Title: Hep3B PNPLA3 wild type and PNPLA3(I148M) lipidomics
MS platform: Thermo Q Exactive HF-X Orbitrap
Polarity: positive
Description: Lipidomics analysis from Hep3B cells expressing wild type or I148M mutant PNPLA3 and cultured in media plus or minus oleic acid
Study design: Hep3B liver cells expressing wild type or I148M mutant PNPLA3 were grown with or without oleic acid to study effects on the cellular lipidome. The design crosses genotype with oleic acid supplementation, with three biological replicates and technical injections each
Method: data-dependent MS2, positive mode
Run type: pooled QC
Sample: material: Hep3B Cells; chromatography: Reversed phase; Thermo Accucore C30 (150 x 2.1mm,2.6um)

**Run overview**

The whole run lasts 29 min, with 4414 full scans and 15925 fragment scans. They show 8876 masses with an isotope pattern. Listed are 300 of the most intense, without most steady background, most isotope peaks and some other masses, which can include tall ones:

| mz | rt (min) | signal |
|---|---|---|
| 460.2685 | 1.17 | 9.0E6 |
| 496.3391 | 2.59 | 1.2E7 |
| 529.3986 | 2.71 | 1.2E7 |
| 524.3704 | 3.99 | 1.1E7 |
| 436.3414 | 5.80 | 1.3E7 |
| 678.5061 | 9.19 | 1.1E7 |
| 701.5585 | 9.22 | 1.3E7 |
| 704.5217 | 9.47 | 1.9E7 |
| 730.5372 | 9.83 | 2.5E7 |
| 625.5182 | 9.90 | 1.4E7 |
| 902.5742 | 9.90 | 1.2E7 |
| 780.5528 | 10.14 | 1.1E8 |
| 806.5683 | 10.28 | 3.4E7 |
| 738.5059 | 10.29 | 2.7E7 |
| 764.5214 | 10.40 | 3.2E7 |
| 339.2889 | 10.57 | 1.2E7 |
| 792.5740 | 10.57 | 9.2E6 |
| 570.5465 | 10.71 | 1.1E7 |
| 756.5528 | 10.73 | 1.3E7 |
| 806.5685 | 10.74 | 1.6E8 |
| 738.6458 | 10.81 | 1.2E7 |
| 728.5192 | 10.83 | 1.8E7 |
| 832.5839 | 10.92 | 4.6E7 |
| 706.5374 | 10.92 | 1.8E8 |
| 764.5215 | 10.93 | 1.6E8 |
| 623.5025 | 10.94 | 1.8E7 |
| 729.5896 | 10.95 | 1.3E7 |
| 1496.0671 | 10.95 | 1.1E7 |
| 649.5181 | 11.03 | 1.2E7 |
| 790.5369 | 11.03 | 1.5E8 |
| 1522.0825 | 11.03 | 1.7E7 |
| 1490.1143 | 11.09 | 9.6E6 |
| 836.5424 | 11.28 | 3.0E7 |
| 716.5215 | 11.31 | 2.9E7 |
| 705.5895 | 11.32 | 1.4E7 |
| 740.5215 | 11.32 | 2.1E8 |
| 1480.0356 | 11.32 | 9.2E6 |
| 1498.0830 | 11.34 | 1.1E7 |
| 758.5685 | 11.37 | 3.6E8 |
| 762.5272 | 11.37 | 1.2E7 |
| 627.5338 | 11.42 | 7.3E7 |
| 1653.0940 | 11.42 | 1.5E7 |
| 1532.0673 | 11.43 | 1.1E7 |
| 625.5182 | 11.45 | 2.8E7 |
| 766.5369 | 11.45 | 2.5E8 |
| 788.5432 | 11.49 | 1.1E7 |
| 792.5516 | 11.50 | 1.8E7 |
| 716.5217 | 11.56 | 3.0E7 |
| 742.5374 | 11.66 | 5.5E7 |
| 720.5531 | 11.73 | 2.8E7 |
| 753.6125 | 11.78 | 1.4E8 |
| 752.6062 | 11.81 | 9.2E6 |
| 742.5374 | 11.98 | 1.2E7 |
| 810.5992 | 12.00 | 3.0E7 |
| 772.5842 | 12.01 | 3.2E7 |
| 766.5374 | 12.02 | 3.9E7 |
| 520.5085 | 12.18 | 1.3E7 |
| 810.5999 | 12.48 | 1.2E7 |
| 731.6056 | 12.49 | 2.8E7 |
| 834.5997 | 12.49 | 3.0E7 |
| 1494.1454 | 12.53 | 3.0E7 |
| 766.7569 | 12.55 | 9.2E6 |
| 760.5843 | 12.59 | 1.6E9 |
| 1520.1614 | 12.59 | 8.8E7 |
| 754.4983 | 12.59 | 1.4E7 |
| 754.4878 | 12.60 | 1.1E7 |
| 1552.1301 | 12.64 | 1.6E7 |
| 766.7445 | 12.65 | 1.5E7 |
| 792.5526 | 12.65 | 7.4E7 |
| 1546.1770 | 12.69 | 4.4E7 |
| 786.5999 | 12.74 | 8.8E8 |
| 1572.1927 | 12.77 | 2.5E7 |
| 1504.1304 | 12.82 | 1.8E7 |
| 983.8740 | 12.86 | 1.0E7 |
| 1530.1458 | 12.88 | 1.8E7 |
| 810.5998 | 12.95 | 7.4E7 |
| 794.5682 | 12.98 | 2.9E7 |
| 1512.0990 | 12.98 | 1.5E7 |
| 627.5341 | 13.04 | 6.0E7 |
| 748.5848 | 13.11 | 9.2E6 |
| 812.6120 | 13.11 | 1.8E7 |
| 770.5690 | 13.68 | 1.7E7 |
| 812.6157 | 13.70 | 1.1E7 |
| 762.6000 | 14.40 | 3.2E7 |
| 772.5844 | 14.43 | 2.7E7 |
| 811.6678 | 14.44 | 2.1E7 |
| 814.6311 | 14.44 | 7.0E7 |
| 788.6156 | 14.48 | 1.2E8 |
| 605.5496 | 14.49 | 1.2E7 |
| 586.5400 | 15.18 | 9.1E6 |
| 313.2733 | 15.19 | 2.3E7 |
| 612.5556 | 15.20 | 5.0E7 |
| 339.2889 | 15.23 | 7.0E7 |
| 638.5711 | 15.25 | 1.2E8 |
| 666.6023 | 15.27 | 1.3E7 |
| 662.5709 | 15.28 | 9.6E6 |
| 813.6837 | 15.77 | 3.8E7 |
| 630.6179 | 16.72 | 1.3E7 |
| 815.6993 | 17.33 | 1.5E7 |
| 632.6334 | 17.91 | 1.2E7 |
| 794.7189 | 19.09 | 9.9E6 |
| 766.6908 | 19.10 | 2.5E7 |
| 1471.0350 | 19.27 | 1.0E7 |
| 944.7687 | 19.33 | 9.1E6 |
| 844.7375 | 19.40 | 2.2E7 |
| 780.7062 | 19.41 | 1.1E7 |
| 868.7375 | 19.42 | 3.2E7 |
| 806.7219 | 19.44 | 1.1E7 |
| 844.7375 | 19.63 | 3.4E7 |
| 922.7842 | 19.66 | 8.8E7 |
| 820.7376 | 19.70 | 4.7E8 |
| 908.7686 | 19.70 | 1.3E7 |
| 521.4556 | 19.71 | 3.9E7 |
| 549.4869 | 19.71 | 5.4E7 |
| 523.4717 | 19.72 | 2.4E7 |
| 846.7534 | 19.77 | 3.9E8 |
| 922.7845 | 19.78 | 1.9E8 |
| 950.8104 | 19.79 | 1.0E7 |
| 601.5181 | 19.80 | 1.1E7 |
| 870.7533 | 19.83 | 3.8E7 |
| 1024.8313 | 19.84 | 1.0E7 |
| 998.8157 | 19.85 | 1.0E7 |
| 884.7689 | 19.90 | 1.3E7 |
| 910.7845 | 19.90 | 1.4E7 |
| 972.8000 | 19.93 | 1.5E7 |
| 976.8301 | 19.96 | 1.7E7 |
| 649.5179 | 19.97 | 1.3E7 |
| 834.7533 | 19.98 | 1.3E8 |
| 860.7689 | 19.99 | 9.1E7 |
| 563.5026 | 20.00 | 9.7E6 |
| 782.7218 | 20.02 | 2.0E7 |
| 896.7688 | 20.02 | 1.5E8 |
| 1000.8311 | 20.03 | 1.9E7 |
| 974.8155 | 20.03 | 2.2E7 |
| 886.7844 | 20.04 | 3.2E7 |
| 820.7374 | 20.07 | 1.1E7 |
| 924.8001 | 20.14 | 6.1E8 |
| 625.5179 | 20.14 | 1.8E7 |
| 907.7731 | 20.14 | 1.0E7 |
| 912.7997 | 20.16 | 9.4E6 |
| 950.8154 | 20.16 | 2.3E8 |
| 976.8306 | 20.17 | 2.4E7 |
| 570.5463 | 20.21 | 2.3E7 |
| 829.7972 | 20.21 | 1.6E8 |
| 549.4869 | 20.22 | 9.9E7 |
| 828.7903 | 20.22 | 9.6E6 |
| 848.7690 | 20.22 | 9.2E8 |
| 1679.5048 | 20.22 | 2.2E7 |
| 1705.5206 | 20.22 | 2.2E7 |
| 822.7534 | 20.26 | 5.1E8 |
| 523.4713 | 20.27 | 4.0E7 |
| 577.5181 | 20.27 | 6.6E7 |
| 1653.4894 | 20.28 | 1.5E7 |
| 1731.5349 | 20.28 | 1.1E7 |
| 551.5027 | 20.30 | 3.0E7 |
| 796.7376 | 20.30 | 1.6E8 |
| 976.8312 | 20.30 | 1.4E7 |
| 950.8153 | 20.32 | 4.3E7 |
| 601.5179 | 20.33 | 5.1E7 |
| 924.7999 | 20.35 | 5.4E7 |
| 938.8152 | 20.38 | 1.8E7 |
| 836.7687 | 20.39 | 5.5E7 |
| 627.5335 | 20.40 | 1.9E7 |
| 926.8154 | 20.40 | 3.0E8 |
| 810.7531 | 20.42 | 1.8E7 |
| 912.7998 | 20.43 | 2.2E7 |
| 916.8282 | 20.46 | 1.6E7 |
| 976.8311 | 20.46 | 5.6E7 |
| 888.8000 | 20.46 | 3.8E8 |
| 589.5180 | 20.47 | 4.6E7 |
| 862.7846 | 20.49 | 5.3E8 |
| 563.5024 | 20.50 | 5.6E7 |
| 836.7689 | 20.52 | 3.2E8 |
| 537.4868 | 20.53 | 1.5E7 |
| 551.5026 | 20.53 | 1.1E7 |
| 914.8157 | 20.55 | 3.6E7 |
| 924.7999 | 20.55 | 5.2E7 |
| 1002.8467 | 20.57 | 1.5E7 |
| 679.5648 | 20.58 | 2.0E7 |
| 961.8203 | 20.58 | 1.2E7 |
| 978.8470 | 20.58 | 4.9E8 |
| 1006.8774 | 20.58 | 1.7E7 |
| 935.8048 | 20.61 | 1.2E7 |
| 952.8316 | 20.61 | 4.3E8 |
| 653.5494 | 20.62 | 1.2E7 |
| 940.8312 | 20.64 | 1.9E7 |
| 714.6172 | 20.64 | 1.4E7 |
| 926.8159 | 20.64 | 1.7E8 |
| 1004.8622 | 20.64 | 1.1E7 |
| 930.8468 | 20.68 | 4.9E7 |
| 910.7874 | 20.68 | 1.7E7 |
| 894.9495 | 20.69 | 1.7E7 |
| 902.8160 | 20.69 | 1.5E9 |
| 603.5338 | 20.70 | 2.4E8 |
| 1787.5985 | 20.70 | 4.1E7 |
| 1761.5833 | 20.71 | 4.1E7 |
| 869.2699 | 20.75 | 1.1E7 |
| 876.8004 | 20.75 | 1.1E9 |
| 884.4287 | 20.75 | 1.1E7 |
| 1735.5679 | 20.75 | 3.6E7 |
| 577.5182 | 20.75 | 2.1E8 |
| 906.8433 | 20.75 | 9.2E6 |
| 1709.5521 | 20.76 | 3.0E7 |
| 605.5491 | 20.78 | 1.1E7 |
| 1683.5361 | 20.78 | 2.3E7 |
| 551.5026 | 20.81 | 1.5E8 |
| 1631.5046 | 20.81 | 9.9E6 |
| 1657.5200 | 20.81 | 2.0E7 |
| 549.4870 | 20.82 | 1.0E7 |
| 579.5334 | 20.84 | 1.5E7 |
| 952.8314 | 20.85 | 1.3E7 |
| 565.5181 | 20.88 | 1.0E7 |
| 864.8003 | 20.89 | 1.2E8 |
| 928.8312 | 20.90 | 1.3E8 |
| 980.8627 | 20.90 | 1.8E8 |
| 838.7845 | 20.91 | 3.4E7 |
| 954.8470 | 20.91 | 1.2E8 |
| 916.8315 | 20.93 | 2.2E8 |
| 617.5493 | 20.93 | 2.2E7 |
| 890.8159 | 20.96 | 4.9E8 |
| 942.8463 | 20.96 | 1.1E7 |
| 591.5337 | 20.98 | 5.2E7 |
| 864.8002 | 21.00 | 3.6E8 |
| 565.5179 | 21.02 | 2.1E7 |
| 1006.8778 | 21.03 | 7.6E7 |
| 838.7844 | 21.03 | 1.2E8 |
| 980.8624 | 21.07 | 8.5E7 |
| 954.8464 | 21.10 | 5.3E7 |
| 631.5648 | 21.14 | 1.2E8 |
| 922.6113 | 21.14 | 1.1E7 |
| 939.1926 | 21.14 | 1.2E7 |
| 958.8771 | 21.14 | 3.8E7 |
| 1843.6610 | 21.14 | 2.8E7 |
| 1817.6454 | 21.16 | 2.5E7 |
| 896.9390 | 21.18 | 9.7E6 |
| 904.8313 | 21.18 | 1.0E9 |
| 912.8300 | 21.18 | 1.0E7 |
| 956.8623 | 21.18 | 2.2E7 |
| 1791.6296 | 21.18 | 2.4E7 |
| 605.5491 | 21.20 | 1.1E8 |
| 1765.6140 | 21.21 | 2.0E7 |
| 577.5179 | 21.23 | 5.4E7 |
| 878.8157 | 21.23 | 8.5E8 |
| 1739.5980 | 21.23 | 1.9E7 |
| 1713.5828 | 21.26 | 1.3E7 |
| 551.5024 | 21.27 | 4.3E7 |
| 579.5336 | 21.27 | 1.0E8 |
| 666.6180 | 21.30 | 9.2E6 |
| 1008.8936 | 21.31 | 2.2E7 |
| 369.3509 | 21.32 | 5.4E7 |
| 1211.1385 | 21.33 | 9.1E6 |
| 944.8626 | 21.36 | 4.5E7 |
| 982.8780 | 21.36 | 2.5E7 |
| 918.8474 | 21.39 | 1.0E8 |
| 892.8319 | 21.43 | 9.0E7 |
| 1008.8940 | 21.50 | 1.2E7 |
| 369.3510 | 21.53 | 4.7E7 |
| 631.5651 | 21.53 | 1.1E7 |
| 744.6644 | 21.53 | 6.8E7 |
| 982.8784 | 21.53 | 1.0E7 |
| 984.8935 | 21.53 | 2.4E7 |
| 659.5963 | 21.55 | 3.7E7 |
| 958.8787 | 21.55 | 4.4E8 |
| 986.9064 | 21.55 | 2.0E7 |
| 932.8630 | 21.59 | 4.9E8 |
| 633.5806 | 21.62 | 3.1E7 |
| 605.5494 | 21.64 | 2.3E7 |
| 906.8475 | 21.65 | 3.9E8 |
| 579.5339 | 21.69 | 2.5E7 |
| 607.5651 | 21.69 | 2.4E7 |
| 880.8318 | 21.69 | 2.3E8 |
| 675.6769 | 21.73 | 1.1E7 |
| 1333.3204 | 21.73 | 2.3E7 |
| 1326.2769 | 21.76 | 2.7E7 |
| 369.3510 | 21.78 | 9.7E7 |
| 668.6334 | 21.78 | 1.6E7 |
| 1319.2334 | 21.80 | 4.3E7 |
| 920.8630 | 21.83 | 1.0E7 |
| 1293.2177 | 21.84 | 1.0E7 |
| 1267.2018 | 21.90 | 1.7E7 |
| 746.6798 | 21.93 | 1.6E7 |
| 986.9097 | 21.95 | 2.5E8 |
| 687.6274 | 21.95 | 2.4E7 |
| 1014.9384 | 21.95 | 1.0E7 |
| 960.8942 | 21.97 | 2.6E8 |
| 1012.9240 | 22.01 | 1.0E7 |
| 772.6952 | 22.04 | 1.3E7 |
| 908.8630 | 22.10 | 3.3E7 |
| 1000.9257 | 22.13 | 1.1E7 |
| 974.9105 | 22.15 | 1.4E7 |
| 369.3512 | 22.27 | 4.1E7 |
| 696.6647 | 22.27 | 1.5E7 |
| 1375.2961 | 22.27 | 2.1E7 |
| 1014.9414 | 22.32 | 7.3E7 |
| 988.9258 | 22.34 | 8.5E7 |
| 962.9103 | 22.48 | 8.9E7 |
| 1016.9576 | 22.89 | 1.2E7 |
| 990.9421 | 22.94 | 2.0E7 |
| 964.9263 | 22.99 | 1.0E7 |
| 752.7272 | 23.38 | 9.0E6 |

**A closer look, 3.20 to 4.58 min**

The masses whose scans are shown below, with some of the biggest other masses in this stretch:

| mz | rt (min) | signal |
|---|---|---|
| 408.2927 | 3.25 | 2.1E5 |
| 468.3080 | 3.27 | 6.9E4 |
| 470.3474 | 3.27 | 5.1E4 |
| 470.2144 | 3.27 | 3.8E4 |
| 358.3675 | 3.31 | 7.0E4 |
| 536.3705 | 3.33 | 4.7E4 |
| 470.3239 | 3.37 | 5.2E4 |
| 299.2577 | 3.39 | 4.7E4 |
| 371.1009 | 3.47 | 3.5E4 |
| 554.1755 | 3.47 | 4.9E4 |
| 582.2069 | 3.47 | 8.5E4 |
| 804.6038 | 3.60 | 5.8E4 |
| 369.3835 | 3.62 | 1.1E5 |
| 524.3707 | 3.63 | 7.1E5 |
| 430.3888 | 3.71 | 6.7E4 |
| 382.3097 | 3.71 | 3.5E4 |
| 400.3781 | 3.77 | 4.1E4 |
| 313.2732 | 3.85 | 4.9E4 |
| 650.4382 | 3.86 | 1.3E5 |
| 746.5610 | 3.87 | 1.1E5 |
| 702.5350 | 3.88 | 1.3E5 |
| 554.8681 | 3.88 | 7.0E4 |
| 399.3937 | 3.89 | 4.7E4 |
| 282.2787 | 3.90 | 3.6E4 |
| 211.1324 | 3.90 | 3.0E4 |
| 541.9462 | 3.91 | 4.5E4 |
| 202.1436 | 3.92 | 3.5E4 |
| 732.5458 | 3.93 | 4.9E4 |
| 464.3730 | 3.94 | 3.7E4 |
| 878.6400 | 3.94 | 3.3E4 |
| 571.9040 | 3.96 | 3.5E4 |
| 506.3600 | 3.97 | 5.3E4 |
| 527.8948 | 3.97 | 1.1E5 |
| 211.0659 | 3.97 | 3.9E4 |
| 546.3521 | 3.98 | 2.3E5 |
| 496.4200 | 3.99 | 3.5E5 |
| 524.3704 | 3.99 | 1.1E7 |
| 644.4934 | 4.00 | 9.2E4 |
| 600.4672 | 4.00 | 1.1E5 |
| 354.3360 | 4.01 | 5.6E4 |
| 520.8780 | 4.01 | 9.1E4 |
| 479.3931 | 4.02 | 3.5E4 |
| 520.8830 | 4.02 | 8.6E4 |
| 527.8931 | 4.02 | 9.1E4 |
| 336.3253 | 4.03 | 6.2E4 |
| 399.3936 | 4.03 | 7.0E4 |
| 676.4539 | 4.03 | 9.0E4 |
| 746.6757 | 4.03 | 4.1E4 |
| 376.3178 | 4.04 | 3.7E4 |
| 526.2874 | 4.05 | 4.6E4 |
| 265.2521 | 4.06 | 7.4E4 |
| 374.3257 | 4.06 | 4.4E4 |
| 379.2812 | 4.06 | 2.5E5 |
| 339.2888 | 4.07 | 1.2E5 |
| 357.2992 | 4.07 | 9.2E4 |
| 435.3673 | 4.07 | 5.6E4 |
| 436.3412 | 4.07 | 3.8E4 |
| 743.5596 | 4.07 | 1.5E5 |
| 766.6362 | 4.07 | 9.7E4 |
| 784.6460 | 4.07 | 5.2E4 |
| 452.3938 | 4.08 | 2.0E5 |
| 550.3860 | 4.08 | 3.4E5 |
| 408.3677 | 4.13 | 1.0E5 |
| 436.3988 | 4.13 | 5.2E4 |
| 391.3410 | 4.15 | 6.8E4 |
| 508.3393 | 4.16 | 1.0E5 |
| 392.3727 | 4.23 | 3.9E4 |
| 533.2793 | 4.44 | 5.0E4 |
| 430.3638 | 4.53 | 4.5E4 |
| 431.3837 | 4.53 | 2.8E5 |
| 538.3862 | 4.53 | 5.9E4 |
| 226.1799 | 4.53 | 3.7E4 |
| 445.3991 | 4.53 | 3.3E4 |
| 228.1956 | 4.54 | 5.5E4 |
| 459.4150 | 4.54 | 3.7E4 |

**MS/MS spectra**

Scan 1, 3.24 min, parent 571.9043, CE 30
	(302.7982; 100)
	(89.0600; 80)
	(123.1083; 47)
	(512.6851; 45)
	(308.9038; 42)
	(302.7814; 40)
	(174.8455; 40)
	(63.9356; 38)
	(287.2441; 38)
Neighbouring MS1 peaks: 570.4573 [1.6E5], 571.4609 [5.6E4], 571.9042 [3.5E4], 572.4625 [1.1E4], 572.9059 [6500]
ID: Reads as inorganic or metal-containing ion. The spectrum may be mixed.

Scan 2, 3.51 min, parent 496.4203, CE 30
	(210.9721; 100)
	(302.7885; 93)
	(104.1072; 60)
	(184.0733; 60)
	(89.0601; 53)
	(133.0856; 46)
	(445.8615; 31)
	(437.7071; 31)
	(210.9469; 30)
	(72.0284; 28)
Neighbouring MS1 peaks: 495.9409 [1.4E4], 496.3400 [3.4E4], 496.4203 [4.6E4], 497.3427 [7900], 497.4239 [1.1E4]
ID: Unassigned. The spectrum may be mixed.

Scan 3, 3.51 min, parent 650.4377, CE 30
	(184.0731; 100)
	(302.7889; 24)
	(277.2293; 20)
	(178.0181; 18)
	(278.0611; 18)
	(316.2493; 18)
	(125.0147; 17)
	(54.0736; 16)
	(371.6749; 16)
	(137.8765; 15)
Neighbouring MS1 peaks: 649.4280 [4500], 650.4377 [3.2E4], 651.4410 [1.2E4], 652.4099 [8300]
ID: Likely the lipid PC 25:1;O (C33H64NO9P, [M+H]+).
Fragment ions:
- 316.2493 C17H34NO4+
- 184.0731 C5H15NO4P+

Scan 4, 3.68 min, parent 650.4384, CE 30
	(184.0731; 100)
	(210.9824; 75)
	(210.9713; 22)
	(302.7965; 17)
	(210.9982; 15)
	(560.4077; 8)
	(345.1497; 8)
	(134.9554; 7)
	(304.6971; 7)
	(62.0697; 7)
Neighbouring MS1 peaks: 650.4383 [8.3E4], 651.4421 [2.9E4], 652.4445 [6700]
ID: Likely the lipid PC 25:1;O (C33H64NO9P, [M+H]+).

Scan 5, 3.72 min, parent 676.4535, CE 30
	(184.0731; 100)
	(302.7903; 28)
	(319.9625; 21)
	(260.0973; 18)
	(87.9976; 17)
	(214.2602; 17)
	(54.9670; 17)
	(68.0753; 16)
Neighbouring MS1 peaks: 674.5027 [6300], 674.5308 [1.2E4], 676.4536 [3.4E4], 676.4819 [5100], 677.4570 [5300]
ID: A weak lead: PS 29:0, C35H68NO10P, [M+H-H2O]+.

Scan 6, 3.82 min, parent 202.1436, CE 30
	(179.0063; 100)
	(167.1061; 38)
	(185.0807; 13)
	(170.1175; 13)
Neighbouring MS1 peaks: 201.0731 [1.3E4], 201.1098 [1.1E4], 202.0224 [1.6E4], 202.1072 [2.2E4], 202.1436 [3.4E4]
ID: Ion formula C10H20NO3+; adduct and structure open. A better scan would help confirm this. The spectrum may be mixed.

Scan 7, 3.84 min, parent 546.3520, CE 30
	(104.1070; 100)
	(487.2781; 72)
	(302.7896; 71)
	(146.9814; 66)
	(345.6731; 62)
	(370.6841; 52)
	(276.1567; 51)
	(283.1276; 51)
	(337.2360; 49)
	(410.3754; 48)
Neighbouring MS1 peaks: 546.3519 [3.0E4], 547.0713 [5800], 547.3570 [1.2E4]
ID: Best ion formula, uncertain: C26H54NNaO7P+.

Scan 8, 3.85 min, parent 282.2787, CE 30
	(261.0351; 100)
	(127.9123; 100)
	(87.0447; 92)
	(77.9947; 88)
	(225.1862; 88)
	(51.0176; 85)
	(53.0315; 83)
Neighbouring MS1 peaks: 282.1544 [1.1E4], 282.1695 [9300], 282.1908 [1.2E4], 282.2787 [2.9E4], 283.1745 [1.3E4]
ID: Best ion formula, uncertain: C18H36NO+. Some main peaks are unassigned, so the spectrum may be mixed. The spectrum may be mixed.

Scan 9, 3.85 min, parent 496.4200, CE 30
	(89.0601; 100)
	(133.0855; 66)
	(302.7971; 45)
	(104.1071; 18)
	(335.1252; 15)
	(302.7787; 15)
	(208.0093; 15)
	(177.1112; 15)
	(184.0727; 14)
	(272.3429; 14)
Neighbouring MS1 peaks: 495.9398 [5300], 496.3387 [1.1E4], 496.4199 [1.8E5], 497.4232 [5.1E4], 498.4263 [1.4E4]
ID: Ion formula C26H58NO7+; adduct and structure open. A better scan would help confirm this.

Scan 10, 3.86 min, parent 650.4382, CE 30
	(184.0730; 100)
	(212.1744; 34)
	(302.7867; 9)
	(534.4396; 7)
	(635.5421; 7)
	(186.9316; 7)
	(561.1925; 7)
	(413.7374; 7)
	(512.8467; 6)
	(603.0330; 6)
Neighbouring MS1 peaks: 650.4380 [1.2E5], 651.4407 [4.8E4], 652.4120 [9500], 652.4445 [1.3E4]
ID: Likely the lipid PC 25:1;O (C33H64NO9P, [M+H]+).
Fragment ions:
- 184.0730 C5H15NO4P+

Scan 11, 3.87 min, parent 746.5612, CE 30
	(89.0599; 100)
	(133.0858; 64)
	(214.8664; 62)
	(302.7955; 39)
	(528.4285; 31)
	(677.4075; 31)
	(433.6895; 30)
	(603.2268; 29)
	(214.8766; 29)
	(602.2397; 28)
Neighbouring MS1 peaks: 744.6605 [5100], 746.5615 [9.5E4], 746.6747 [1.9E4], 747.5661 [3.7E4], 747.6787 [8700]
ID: No annotation.

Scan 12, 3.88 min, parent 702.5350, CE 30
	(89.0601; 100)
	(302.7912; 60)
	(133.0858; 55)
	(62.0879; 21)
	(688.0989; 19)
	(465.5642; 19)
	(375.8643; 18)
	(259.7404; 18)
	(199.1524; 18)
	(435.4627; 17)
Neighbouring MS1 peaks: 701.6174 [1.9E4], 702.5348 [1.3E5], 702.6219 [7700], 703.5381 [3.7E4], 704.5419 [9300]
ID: Not annotated.

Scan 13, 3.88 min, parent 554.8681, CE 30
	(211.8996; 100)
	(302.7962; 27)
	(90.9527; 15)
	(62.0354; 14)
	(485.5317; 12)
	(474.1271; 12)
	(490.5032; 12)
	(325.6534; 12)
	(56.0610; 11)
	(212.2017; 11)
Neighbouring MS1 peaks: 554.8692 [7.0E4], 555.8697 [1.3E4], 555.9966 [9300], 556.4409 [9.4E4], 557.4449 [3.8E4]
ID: Reads as inorganic or metal-containing ion.

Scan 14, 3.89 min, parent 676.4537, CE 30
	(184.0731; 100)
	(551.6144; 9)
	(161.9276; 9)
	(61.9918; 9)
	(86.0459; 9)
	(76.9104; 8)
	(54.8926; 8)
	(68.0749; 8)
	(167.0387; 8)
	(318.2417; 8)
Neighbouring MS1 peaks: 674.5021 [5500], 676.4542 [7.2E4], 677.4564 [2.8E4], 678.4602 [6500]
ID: Likely the lipid PS 29:0 (C35H68NO10P, [M+H-H2O]+).
Fragment ions:
- 184.0731 C5H15NO4P+

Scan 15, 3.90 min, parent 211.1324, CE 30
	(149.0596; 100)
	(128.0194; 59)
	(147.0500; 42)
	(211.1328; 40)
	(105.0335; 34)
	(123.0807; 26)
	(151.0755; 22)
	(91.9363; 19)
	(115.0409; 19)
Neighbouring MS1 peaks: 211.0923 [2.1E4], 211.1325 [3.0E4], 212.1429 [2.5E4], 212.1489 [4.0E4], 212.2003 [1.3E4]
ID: Best ion formula, uncertain: C12H19O3+.
Fragment ions:
- 211.1328 C12H19O3+ (precursor)
- 151.0755 C9H11O2+ (C3H8O lost)
- 149.0596 C9H9O2+
- 123.0807 C8H11O+ (C4H8O2 lost)
- 105.0335 C7H5O+

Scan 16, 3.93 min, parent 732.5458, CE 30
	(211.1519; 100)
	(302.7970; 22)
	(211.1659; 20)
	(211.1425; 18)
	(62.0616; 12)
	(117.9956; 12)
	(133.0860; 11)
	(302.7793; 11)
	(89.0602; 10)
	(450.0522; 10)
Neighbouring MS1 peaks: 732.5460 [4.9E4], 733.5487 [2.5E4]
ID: Best ion formula, uncertain: C36H78NO13+. A better scan would help confirm this. Some main peaks are unassigned, so the spectrum may be mixed.

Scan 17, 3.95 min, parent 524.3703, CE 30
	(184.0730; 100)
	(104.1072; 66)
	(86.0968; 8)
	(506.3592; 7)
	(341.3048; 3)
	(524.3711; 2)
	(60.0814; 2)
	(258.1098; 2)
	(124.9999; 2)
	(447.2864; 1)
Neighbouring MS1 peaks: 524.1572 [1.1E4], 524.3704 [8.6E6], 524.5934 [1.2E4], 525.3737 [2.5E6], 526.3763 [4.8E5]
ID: lysophosphatidylcholine; LPC 18:0; C26H54NO7P; [M+H]+.
Fragment ions:
- 524.3711 C26H55NO7P+ (precursor)
- 184.0730 C5H15NO4P+
- 104.1072 C5H14NO+
- 86.0968 C5H12N+

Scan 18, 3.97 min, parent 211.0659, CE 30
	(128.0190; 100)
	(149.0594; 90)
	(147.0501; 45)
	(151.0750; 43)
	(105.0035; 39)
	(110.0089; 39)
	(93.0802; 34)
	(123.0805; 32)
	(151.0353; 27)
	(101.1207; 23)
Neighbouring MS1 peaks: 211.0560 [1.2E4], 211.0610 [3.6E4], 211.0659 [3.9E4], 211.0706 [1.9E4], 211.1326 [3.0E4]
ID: Mass differences fit CH2O2 + H2O to 147.0501. The spectrum may be mixed.

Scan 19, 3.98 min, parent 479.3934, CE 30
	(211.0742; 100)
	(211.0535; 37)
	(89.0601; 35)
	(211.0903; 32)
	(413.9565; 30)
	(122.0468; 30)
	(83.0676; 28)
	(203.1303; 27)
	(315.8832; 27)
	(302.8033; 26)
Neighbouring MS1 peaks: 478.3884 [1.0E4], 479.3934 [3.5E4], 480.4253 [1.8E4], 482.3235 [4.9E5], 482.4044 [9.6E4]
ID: Ion formula C26H55O7+; adduct and structure open. Another ion of the same compound would help confirm this. Some main peaks are unassigned, so the spectrum may be mixed.

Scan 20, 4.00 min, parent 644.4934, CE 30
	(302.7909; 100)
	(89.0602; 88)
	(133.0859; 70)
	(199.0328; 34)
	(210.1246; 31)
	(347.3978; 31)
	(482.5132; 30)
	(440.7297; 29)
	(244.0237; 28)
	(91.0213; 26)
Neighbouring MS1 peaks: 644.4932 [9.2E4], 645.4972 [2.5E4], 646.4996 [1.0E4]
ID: Best ion formula, uncertain: C32H70NO11+.

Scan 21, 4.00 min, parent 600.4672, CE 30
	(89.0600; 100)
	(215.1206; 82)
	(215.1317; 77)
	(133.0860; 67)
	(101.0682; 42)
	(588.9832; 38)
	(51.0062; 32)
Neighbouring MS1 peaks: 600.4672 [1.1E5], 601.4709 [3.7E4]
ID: Best ion formula, uncertain: C30H66NO10+.
Fragment ions:
- 215.1317 C14H17NO+•
- 133.0860 C6H13O3+
- 89.0600 C4H9O2+

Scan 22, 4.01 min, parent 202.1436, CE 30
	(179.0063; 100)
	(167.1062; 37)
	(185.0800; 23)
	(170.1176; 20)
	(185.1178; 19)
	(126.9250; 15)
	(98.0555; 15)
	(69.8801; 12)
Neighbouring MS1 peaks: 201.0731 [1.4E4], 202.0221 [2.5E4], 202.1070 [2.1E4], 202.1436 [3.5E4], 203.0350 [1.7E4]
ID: Likely formula C10H16O3 ([M+NH4]+, ion C10H20NO3+). Some main peaks are unassigned, so the spectrum may be mixed. The spectrum may be mixed.

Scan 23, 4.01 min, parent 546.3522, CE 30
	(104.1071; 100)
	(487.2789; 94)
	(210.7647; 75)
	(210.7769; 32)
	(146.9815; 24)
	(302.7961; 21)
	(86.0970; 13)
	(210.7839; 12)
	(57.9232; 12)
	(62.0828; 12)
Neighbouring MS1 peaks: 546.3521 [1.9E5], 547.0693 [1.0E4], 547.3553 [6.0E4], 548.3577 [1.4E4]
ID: Appears at about the same time as scan 17, and together they fit one molecule, C26H54NO7P, as [M+H]+ there and [M+Na]+ here. A weak lead: LPC 18:0, C26H54NO7P, [M+Na]+.

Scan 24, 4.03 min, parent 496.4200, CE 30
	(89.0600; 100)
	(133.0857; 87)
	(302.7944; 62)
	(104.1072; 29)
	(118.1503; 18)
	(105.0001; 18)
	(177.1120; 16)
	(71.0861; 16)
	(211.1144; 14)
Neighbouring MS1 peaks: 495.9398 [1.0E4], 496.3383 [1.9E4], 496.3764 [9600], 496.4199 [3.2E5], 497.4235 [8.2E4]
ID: Ion formula C26H58NO7+; adduct and structure open. Class: Organooxygen compounds.
Fragment ions:
- 71.0861 C5H11+

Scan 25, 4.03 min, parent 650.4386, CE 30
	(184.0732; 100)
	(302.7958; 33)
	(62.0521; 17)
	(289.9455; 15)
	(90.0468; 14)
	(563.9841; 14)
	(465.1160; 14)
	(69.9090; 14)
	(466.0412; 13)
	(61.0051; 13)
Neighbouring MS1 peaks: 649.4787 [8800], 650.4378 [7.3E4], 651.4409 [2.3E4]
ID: Likely the lipid PC 25:1;O (C33H64NO9P, [M+H]+). Some main peaks are unassigned, so the spectrum may be mixed.

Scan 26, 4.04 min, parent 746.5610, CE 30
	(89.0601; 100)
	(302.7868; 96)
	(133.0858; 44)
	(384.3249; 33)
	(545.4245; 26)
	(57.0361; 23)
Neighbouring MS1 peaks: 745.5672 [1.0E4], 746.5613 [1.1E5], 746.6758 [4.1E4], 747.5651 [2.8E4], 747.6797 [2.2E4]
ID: Best ion formula, uncertain: C37H80NO13+.
Fragment ions:
- 133.0858 C6H13O3+
- 89.0601 C4H9O2+
Candidates for C37H76O13 [M+NH4]+, with the chance of each:
- CCCCCCCCCCCCCOCCOCCOCCOCCOCCOCCOCCOCCOCCOCCOCCOCCO 16%
- something else 84%

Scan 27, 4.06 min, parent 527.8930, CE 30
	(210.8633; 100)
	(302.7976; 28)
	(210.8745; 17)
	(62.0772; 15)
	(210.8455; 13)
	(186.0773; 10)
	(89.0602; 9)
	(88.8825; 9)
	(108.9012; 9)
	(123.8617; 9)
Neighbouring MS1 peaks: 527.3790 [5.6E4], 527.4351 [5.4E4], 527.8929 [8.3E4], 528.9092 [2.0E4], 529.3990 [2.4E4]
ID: Reads as inorganic or metal-containing ion.

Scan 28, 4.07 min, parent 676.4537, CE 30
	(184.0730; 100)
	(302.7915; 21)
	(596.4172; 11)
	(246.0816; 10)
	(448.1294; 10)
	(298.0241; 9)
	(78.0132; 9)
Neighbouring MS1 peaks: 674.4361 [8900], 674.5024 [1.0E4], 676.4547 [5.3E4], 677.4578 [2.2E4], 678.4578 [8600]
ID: Likely the lipid PS 29:0 (C35H68NO10P, [M+H-H2O]+).
Fragment ions:
- 184.0730 C5H15NO4P+

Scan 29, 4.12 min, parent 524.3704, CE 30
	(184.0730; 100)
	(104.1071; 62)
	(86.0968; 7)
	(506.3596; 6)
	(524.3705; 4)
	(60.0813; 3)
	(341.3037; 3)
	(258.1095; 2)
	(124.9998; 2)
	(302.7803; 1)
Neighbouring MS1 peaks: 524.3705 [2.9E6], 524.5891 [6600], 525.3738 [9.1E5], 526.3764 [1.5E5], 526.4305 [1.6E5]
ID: Fragments are those of a lysophosphatidylcholine. Mass fits LPC 18:0, C26H54NO7P, as [M+H]+. Branching and the place of the chain on the backbone are not determined.
Fragment ions:
- 524.3705 C26H55NO7P+ (precursor)
- 184.0730 C5H15NO4P+
- 104.1071 C5H14NO+
- 86.0968 C5H12N+

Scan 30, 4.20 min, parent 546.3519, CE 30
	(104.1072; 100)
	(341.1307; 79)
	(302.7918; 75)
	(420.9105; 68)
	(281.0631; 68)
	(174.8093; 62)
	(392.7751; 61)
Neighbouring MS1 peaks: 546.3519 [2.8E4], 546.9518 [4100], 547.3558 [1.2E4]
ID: This mass peaks at the same time as that of scan 17, and the two masses fit one molecule, C26H54NO7P, as [M+H]+ there and [M+Na]+ here. The ion is then C26H54NNaO7P+.

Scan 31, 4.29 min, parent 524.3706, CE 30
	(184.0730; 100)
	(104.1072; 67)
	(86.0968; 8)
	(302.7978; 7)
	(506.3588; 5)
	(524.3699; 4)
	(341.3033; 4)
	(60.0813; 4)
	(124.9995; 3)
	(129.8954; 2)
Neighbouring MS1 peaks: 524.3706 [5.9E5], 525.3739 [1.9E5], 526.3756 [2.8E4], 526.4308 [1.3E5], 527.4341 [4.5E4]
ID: Level 3: LPC 18:0 | C26H54NO7P | [M+H]+.
Fragment ions:
- 524.3699 C26H55NO7P+ (precursor)
- 184.0730 C5H15NO4P+
- 104.1072 C5H14NO+
- 86.0968 C5H12N+

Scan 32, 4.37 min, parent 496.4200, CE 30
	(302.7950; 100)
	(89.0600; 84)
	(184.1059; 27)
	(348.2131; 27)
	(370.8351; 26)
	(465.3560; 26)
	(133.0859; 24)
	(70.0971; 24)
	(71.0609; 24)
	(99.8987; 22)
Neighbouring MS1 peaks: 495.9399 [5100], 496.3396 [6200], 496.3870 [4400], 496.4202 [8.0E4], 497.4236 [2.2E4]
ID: Not annotated.

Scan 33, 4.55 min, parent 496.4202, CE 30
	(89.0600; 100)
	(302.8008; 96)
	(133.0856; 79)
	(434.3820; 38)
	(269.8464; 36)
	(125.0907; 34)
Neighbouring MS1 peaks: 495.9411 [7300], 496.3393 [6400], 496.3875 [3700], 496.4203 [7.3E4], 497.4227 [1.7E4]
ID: Best ion formula, uncertain: C26H58NO7+.

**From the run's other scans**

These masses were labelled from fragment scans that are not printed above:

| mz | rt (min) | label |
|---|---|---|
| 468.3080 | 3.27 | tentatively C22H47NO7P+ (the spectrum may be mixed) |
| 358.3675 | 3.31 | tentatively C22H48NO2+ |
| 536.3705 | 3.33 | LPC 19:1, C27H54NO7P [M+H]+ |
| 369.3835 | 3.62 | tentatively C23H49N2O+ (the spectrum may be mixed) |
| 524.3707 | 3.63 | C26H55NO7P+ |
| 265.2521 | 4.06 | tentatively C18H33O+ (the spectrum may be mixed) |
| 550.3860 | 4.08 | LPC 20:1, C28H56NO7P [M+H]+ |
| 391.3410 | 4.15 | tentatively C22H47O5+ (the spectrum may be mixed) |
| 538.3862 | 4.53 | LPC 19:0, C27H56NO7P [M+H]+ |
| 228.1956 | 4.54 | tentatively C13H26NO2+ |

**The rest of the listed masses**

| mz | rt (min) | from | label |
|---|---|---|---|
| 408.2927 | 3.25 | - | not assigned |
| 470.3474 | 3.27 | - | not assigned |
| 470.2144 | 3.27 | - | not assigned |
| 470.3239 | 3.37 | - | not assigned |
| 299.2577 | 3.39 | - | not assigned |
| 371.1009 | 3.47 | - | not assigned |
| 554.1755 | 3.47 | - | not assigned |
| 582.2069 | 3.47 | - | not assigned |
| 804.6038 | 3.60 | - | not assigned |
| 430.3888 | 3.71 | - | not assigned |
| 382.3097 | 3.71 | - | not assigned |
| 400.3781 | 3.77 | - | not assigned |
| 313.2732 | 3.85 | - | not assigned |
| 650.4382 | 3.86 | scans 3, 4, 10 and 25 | likely PC 25:1;O, C33H64NO9P [M+H]+ |
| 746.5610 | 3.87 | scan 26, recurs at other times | tentatively C37H80NO13+ (perhaps background, or a peak's tail) |
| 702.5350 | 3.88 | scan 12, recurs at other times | not assigned (perhaps background, or a peak's tail) |
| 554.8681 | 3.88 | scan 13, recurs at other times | probably an inorganic or metal-containing ion (perhaps background, or a peak's tail) |
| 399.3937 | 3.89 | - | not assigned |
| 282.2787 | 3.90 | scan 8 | tentatively C18H36NO+ (the spectrum may be mixed) |
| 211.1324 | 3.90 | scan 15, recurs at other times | tentatively C12H19O3+ (perhaps background, or a peak's tail) |
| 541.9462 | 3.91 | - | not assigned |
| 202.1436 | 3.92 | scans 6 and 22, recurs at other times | probably C10H16O3 [M+NH4]+ (the spectrum may be mixed) (perhaps background, or a peak's tail) |
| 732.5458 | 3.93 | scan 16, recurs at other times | tentatively C36H78NO13+ (the spectrum may be mixed) (perhaps background, or a peak's tail) |
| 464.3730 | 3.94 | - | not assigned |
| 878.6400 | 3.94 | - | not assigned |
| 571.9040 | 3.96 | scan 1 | probably an inorganic or metal-containing ion |
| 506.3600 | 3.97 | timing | probably [M+H-H2O]+ of the molecule that gives 524.3704 (LPC 18:0) |
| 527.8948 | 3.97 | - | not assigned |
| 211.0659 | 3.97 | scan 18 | not assigned |
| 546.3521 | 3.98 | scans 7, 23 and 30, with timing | probably [M+Na]+ of the molecule that gives 524.3704 (LPC 18:0) |
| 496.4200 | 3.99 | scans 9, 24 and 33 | probably C26H58NO7+ |
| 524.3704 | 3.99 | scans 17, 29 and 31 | LPC 18:0, C26H54NO7P [M+H]+ |
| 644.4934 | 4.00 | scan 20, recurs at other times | tentatively C32H70NO11+ (perhaps background, or a peak's tail) |
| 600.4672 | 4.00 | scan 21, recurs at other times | tentatively C30H66NO10+ (perhaps background, or a peak's tail) |
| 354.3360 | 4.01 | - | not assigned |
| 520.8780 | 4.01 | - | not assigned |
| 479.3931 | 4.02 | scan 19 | probably C26H55O7+ (the spectrum may be mixed) |
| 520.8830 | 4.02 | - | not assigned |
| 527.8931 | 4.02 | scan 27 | probably an inorganic or metal-containing ion |
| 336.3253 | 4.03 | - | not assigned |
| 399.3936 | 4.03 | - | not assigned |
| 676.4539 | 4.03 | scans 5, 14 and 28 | likely PS 29:0, C35H68NO10P [M+H-H2O]+ |
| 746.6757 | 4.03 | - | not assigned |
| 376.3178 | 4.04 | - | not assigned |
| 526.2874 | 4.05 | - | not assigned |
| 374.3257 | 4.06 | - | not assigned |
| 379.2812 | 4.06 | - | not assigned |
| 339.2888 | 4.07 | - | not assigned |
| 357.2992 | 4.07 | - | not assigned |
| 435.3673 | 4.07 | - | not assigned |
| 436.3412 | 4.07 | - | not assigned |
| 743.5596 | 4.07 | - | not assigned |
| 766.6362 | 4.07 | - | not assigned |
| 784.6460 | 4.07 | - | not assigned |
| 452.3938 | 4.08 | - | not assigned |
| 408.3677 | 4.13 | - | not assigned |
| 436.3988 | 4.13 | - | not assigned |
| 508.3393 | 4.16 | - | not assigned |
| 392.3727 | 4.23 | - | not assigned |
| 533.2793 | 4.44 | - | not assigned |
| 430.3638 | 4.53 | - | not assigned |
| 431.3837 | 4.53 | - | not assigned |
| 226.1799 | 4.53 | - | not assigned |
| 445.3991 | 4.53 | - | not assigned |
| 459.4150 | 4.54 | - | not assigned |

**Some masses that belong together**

- At 3.99 min, 3 masses probably come from one molecule, LPC 18:0 (C26H54NO7P): 524.3704 [M+H]+, 546.3521 [M+Na]+ and 506.3600 [M+H-H2O]+.